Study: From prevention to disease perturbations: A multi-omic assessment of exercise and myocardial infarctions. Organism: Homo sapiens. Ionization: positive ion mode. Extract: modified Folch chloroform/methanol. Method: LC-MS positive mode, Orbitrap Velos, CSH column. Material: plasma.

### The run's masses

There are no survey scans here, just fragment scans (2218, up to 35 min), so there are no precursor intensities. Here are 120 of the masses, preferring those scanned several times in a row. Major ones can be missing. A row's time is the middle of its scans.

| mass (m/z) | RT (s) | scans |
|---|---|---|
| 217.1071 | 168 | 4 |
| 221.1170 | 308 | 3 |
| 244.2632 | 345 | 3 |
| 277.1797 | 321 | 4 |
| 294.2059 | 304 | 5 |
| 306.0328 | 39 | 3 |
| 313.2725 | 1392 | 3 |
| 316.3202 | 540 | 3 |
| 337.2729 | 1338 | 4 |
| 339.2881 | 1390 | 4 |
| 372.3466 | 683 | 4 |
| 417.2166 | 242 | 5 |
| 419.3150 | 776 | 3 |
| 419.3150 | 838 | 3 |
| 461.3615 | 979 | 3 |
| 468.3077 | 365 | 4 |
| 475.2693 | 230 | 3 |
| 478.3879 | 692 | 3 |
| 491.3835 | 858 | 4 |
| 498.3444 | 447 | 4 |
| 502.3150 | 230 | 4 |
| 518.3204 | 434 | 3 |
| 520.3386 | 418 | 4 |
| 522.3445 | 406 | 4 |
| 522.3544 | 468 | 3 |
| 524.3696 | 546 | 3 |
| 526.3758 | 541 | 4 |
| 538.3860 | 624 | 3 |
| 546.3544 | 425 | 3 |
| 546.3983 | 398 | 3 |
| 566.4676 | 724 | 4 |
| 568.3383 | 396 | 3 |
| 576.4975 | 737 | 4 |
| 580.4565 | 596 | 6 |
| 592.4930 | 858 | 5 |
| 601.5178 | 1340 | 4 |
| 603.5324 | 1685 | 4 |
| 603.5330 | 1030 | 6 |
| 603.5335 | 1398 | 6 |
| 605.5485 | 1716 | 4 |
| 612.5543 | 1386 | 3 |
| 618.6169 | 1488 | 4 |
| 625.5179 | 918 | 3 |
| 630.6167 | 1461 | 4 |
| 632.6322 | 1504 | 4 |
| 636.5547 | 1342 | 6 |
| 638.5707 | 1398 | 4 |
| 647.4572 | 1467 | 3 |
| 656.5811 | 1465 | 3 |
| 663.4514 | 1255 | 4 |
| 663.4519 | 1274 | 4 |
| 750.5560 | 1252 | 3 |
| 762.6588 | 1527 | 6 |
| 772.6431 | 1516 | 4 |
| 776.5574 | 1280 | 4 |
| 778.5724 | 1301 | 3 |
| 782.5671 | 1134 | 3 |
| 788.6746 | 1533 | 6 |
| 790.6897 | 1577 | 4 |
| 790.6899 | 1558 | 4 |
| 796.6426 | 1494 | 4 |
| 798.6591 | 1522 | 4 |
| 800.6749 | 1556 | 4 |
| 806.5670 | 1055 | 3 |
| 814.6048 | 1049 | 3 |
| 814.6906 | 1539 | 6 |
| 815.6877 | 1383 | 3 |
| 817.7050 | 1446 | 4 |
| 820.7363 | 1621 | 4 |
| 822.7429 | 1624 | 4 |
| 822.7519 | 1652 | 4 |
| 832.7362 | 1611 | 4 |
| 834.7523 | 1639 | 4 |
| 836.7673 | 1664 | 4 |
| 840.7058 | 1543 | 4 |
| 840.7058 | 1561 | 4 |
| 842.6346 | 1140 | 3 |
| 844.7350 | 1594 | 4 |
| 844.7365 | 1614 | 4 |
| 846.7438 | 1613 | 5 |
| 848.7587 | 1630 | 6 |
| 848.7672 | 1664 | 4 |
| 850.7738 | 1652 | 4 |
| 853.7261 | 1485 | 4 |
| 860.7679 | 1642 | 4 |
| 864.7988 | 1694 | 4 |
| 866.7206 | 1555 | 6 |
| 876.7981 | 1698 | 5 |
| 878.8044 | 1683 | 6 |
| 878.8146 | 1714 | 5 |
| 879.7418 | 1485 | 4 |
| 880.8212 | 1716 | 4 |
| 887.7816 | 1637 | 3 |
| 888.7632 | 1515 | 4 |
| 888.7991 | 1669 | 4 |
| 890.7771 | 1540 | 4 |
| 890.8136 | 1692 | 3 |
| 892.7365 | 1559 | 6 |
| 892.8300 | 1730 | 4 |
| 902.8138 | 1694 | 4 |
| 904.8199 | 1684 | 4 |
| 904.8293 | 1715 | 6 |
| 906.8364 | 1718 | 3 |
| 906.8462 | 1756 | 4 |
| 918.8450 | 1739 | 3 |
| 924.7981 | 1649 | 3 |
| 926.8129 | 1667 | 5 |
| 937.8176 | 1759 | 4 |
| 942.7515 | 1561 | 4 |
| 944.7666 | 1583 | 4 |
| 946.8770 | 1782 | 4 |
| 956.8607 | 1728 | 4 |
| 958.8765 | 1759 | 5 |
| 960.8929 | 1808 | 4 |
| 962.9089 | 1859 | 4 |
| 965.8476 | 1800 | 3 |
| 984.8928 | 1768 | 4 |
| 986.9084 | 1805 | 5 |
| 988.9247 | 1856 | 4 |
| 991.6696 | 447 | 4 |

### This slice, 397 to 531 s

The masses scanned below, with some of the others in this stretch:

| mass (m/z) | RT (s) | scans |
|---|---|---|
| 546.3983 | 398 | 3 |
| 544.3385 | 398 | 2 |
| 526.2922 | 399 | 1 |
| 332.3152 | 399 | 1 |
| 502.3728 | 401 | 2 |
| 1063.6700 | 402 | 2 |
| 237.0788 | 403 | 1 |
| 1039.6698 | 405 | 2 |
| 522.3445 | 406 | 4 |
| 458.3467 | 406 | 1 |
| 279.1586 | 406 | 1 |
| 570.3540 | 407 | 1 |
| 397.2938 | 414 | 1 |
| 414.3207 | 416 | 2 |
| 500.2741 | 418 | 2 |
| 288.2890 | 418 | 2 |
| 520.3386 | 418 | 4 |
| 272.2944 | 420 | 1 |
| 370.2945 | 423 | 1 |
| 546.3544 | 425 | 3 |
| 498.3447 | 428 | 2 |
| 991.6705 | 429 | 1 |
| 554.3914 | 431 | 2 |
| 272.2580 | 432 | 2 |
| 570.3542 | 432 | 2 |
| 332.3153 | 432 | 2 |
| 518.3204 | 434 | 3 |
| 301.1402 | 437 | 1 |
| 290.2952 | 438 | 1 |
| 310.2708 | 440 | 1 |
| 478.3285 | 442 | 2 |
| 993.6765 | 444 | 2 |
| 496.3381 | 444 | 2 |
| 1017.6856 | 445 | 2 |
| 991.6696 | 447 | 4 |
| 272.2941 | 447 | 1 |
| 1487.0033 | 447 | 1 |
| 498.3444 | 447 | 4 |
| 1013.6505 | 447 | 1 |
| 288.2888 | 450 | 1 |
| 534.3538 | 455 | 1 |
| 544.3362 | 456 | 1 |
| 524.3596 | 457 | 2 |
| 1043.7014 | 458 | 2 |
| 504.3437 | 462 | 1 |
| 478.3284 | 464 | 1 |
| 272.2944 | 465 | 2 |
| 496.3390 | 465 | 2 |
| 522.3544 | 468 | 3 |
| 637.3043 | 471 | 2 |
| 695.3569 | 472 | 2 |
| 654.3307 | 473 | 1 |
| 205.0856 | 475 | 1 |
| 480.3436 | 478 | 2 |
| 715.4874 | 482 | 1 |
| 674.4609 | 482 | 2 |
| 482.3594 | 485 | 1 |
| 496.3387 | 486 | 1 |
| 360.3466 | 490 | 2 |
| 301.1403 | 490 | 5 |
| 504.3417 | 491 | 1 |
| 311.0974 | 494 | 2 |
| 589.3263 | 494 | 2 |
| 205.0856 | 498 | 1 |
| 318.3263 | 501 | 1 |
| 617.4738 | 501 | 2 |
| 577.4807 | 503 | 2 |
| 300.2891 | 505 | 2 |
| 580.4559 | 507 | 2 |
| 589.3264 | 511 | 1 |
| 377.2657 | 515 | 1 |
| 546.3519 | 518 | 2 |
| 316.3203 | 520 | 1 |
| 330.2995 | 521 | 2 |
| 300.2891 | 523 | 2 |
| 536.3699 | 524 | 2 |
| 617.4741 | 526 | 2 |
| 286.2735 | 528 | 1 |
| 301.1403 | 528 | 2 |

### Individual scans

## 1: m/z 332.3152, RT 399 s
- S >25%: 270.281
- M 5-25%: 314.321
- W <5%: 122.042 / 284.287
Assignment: Ion formula probably C19H42NO3+.

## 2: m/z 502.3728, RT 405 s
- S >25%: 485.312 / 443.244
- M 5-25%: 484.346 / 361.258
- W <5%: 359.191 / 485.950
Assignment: Ion formula probably C27H52NO7+. This scan alone may not settle the call. Much of the strong signal is not assigned to this ion.

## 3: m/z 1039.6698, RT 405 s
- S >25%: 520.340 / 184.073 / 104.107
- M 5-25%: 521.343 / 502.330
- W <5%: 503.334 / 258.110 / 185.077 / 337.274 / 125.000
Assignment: Ion formula probably C52H101N2O14P2+. Estimated probability 0.84. Class: Glycerophospholipids.

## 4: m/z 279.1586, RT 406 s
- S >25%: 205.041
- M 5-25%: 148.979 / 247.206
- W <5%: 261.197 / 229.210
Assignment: Ion formula probably C16H23O4+. Much of the strong signal is not assigned to this ion.

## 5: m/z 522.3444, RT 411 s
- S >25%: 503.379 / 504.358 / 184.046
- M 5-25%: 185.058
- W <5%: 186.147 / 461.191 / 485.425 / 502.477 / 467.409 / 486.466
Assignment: Ion formula probably C26H51NO7P+. What was isolated is the M+2 isotope of that ion.

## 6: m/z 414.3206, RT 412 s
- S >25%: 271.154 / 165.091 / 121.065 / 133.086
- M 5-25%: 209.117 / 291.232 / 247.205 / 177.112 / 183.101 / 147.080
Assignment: Likely formula C23H40O5 ([M+NH4]+, ion C23H44NO5+). Estimated probability 0.97.

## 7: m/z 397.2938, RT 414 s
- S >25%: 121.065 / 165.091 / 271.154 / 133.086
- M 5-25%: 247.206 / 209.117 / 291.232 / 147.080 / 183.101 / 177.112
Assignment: Appears at about the same time as scan 6, and the two masses fit one molecule, C23H40O5, as [M+NH4]+ there and [M+H]+ here. Tentatively nonoxynol 4, CCCCCCCCCc1ccc(OCCOCCOCCOCCO)cc1 or a related isomer (C23H40O5, [M+H]+). Estimated probability 0.50.
Candidates for C23H40O5 [M+H]+, with the chance of each:
- nonoxynol 4, CCCCCCCCCc1ccc(OCCOCCOCCOCCO)cc1: 0.08
- CCCCCCC(C)(C)c1ccc(OCCOCCOCCOCCO)cc1: 0.06
- none of these: 0.86

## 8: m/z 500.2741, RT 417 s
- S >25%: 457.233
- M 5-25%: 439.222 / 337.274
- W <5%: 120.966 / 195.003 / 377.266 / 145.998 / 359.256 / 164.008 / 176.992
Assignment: Tentatively the lipid LPE 18:2 (C23H44NO7P, [M+Na]+). Estimated probability 0.53.

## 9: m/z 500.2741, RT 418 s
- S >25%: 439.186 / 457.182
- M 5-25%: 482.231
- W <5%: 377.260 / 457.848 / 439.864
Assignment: Ion formula C23H44NNaO7P+; adduct and structure open. This scan alone may not settle the call. Much of the strong signal is not assigned to this ion.

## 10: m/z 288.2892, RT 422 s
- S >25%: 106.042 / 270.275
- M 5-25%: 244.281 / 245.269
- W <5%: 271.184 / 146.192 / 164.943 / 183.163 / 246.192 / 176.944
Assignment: Ion formula probably C17H38NO2+.

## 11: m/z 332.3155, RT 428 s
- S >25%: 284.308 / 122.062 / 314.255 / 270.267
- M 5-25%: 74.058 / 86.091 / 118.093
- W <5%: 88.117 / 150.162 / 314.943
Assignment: Ion formula probably C19H42NO3+. This scan alone may not settle the call. Much of the strong signal is not assigned to this ion.

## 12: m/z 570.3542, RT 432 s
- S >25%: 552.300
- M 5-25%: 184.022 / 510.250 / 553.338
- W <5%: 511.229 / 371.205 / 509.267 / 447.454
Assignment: Ion formula C30H53NO7P+; adduct and structure open. This scan alone may not settle the call. Much of the strong signal is not assigned to this ion.

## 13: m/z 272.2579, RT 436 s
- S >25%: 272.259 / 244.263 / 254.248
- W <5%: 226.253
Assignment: Losses from the precursor: H2O to 254.248, CO to 244.263. Fragment formulas: 254.248 C16H32NO+, 244.263 C15H34NO+. Likely formula C16H33NO2 ([M+H]+, ion C16H34NO2+). Estimated probability 0.84.

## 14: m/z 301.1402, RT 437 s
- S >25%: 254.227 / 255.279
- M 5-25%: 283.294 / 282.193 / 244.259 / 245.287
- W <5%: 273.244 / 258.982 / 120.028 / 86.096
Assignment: Ion formula C16H22NaO4+; adduct and structure open. This scan alone may not settle the call. Much of the strong signal is not assigned to this ion.

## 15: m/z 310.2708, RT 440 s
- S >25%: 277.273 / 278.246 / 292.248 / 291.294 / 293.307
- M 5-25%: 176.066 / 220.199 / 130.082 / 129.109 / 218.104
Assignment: Losses from the precursor: CH4O to 278.246. Ion formula probably C17H37NNaO2+. Another ion of the same compound would help confirm this.

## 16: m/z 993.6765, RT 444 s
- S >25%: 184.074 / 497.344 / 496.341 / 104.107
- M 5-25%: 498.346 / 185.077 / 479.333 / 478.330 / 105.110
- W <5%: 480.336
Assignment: Ion formula probably C48H101N2O14P2+. What was isolated is the M+2 isotope of that ion. Estimated probability 0.89.

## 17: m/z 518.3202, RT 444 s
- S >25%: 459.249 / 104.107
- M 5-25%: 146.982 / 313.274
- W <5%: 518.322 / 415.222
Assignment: Losses from the precursor: C3H9N to 459.249. Peaks explained: 459.249 C21H41NaO7P+, 104.107 C5H14NO+. Likely the lipid LPC 16:0 (C24H50NO7P, [M+Na]+). Estimated probability 0.73.

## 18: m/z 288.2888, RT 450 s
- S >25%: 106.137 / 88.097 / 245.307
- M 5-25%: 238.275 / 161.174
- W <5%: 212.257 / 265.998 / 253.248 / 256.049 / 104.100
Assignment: Ion formula probably C17H38NO2+.

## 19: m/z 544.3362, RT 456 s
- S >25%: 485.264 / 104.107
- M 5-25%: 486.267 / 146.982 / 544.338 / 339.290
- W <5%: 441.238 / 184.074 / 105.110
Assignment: Fragments: 485.264 C23H43NaO7P+, 441.238 C21H39NaO6P+, 339.290 C21H39O3+, 146.982 C2H5NaO4P+, 104.107 C5H14NO+. [M+Na]+ of LPC 18:1, C26H52NO7P; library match, given at the level the spectrum supports. Class: lysophosphatidylcholine.

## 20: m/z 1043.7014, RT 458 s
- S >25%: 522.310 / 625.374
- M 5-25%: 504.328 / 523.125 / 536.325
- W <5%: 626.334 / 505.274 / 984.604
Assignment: Comes out with scan 19, and together they fit one molecule, C26H52NO7P, as [M+Na]+ there and [2M+H]+ here. That would make the ion C52H105N2O14P2+.

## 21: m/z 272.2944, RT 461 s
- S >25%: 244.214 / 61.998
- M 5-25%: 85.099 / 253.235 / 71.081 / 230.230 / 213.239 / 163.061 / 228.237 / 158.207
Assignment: Ion formula C17H38NO+; adduct and structure open. This scan alone may not settle the call. Much of the strong signal is not assigned to this ion.

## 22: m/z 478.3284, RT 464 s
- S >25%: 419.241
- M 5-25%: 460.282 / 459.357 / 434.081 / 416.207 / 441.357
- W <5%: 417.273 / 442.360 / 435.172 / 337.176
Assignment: Ion formula probably C24H49NO6P+. Another ion of the same compound would help confirm this.

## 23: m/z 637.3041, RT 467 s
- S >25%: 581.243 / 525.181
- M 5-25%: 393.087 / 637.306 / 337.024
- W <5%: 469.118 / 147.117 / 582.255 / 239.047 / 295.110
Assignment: Losses from the precursor: C4H8 to 581.243. Tentative formulas, best first: C29H49O15+ 0.76. Top candidate: [M+H]+ of C29H48O15. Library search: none.

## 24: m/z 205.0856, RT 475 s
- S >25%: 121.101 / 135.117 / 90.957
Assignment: Ion formula C12H13O3+; adduct and structure open. This scan alone may not settle the call.

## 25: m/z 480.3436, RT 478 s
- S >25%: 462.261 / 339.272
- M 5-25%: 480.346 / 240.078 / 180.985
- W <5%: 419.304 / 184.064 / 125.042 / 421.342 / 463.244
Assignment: Ion formula probably C24H51NO6P+. This scan alone may not settle the call. Much of the strong signal is not assigned to this ion.

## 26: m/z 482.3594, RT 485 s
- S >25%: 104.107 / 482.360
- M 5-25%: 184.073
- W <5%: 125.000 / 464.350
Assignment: Assigned product ions: 184.073 C5H15NO4P+, 125.000 C2H6O4P+, 104.107 C5H14NO+. Likely the lipid LPC O-16:0 (C24H52NO6P, [M+H]+). Estimated probability 0.84.

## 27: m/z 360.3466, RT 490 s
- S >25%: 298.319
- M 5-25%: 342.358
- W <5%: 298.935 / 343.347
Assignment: Ion formula C21H46NO3+; adduct and structure open. Much of the strong signal is not assigned to this ion.

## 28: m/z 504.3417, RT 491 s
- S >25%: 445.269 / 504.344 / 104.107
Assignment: Losses from the precursor: C3H9N to 445.269. Likely formula C24H52NO6P ([M+Na]+, ion C24H52NNaO6P+). Estimated probability 0.99. Class: Glycerophospholipids.

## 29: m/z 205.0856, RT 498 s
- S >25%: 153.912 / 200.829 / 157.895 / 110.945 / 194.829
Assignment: Ion formula probably C12H13O3+.

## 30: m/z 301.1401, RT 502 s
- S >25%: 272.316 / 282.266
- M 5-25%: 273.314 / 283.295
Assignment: Ion formula probably C16H22NaO4+. Much of the strong signal is not assigned to this ion.

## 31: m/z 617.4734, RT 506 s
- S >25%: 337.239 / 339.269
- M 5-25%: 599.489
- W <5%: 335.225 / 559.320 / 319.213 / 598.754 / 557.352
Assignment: Ion formula probably C36H66NaO6+. This scan alone may not settle the call.

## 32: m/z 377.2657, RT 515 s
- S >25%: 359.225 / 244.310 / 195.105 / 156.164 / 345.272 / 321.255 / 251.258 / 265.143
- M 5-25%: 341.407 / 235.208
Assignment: Ion formula C21H38NaO4+; adduct and structure open. Another ion of the same compound would help confirm this. Much of the strong signal is not assigned to this ion.

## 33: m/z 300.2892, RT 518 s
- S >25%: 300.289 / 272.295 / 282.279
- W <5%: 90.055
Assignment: Losses from the precursor: H2O to 282.279, CO to 272.295. Likely formula C18H37NO2 ([M+H]+, ion C18H38NO2+). Estimated probability 0.77.

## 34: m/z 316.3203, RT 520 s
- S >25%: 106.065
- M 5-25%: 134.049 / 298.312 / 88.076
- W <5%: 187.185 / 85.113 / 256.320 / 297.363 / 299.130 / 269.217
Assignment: Fragments with one fitting formula: 106.065 C7H8N+, 88.076 C4H10NO+. Tentative formulas, best first: C19H42NO2+ 0.84. Top candidate: [M+H]+ of C19H41NO2. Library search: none.

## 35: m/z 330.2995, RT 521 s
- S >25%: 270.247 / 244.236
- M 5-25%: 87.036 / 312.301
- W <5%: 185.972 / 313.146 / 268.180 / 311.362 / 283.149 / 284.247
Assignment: Ion formula probably C19H40NO3+. Much of the strong signal is not assigned to this ion.

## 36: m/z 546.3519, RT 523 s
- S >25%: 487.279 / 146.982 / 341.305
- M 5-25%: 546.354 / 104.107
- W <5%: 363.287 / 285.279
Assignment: Losses from the precursor: C3H9N to 487.279. Tentatively the lipid LPC 18:0 (C26H54NO7P, [M+Na]+). Estimated probability 0.52.

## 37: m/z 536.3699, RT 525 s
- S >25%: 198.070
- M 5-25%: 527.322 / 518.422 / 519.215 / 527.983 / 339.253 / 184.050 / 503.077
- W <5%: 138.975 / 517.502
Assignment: Ion formula C27H55NO7P+; adduct and structure open. This scan alone may not settle the call. Much of the strong signal is not assigned to this ion.

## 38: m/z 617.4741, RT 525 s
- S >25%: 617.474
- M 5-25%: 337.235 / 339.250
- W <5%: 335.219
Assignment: Assigned ions: 339.250 C18H36NaO4+, 337.235 C18H34NaO4+, 335.219 C18H32NaO4+. Ion formula probably C36H66NaO6+. Estimated probability 0.68.

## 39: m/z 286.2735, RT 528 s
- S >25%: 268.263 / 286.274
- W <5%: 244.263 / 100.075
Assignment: Losses from the precursor: H2O to 268.263. Tentatively the lipid SPB 17:1;O2 (C17H35NO2, [M+H]+). Estimated probability 0.53.

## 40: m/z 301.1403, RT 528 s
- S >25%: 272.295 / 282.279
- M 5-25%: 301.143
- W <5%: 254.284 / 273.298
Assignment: Ion formula C16H22NaO4+; adduct and structure open. Another ion of the same compound would help confirm this.

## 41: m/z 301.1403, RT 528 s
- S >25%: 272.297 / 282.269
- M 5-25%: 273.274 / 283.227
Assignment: Ion formula probably C16H22NaO4+. Much of the strong signal is not assigned to this ion.

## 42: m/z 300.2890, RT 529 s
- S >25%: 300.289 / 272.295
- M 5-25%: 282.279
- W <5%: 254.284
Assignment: Losses from the precursor: H2O to 282.279, CO to 272.295. Likely formula C18H37NO2 ([M+H]+, ion C18H38NO2+). Estimated probability 0.77.

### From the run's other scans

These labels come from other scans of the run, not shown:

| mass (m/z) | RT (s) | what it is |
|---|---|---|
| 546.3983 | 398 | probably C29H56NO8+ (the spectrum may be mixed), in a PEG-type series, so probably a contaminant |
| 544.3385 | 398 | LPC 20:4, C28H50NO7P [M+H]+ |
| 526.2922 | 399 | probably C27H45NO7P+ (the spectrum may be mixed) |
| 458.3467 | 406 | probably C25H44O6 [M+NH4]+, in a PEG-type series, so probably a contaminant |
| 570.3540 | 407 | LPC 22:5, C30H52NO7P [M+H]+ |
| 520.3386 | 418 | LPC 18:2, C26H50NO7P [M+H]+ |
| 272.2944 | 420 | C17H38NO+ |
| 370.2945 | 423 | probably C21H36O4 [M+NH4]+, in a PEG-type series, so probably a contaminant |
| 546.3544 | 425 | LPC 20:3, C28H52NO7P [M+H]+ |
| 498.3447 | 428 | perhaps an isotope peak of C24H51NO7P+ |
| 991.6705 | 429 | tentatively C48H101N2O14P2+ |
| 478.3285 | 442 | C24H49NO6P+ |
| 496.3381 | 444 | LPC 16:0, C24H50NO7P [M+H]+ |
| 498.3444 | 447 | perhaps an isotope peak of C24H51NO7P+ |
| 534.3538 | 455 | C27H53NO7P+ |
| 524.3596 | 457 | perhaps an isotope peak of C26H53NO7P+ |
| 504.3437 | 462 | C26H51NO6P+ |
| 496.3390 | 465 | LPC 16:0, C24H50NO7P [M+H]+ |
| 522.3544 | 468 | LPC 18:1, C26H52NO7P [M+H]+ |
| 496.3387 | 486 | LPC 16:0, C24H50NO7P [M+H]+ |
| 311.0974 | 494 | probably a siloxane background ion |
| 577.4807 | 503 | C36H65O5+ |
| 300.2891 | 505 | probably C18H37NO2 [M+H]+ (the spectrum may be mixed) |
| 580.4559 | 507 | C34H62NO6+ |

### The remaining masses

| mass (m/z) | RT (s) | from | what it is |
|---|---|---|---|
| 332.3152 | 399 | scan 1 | tentatively C19H42NO3+ |
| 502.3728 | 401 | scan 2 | tentatively C27H52NO7+ (the spectrum may be mixed), in a PEG-type series, so probably a contaminant |
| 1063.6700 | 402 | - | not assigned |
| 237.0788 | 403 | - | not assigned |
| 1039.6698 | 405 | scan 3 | tentatively C52H101N2O14P2+ |
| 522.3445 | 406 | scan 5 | perhaps an isotope peak of C26H51NO7P+ |
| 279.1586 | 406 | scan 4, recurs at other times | tentatively C16H23O4+ (the spectrum may be mixed) (perhaps background, or a peak's tail) |
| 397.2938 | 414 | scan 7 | tentatively nonoxynol 4 or an isomer, C23H40O5 [M+H]+, usually a lab contaminant |
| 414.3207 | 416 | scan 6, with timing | probably [M+NH4]+ of the molecule that gives 397.2938 (tentatively nonoxynol 4 or an isomer), usually a lab contaminant |
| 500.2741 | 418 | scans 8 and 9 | tentatively LPE 18:2, C23H44NO7P [M+Na]+ |
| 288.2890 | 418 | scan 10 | tentatively C17H38NO2+ |
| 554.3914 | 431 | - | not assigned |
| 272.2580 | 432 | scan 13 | probably C16H33NO2 [M+H]+ |
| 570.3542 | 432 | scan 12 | probably C30H53NO7P+ (the spectrum may be mixed) |
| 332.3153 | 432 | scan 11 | tentatively C19H42NO3+ (the spectrum may be mixed) |
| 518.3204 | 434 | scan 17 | likely LPC 16:0, C24H50NO7P [M+Na]+ |
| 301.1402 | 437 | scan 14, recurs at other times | probably C16H22NaO4+ (the spectrum may be mixed) (perhaps background, or a peak's tail) |
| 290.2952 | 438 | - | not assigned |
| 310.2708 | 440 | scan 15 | tentatively C17H37NNaO2+ |
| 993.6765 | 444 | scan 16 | perhaps an isotope peak of C48H101N2O14P2+ |
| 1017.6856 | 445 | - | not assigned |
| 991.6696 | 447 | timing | probably [2M+H]+ of the molecule that gives 496.3381 (LPC 16:0) |
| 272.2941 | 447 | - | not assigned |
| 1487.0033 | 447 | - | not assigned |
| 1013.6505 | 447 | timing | probably [2M+Na]+ of the molecule that gives 496.3381 (LPC 16:0) |
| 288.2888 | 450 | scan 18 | tentatively C17H38NO2+ |
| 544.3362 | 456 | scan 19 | putatively LPC 18:1, C26H52NO7P [M+Na]+ |
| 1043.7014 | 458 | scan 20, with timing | probably [2M+H]+ of the molecule that gives 544.3362 (putatively LPC 18:1) |
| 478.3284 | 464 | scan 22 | tentatively C24H49NO6P+ |
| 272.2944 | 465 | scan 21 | probably C17H38NO+ (the spectrum may be mixed) |
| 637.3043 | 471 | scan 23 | not assigned |
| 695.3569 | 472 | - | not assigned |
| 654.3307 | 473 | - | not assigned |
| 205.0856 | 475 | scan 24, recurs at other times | probably C12H13O3+ (perhaps background, or a peak's tail) |
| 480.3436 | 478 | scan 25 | tentatively C24H51NO6P+ (the spectrum may be mixed) |
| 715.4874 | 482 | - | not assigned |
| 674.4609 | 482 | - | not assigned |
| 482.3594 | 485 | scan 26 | likely LPC O-16:0, C24H52NO6P [M+H]+ |
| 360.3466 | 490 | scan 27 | probably C21H46NO3+ (the spectrum may be mixed) |
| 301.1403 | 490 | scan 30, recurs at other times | tentatively C16H22NaO4+ (the spectrum may be mixed) (perhaps background, or a peak's tail) |
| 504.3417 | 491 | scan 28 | probably C24H52NO6P [M+Na]+ |
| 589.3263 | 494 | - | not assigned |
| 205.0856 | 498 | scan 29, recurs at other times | tentatively C12H13O3+ (perhaps background, or a peak's tail) |
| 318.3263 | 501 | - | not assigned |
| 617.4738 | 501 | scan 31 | tentatively C36H66NaO6+ |
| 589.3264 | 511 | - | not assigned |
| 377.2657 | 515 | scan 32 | probably C21H38NaO4+ (the spectrum may be mixed) |
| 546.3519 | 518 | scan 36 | tentatively LPC 18:0, C26H54NO7P [M+Na]+ |
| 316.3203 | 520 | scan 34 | not assigned |
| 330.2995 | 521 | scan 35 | tentatively C19H40NO3+ (the spectrum may be mixed) |
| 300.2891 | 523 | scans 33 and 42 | probably C18H37NO2 [M+H]+ |
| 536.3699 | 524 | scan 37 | probably C27H55NO7P+ (the spectrum may be mixed) |
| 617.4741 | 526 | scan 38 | tentatively C36H66NaO6+ |
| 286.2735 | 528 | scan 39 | tentatively SPB 17:1;O2, C17H35NO2 [M+H]+ |
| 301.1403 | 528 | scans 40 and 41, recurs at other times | probably C16H22NaO4+ (perhaps background, or a peak's tail) |

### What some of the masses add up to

- At 414 s, 2 masses probably come from one molecule, tentatively nonoxynol 4 or an isomer (C23H40O5), usually a lab contaminant: 397.2938 [M+H]+ and 414.3207 [M+NH4]+.
- At 444 s, 3 masses probably come from one molecule, LPC 16:0 (C24H50NO7P): 496.3381 [M+H]+, 991.6696 [2M+H]+ and 1013.6505 [2M+Na]+.
- At 456 s, 2 masses probably come from one molecule, putatively LPC 18:1 (C26H52NO7P): 544.3362 [M+Na]+ and 1043.7014 [2M+H]+.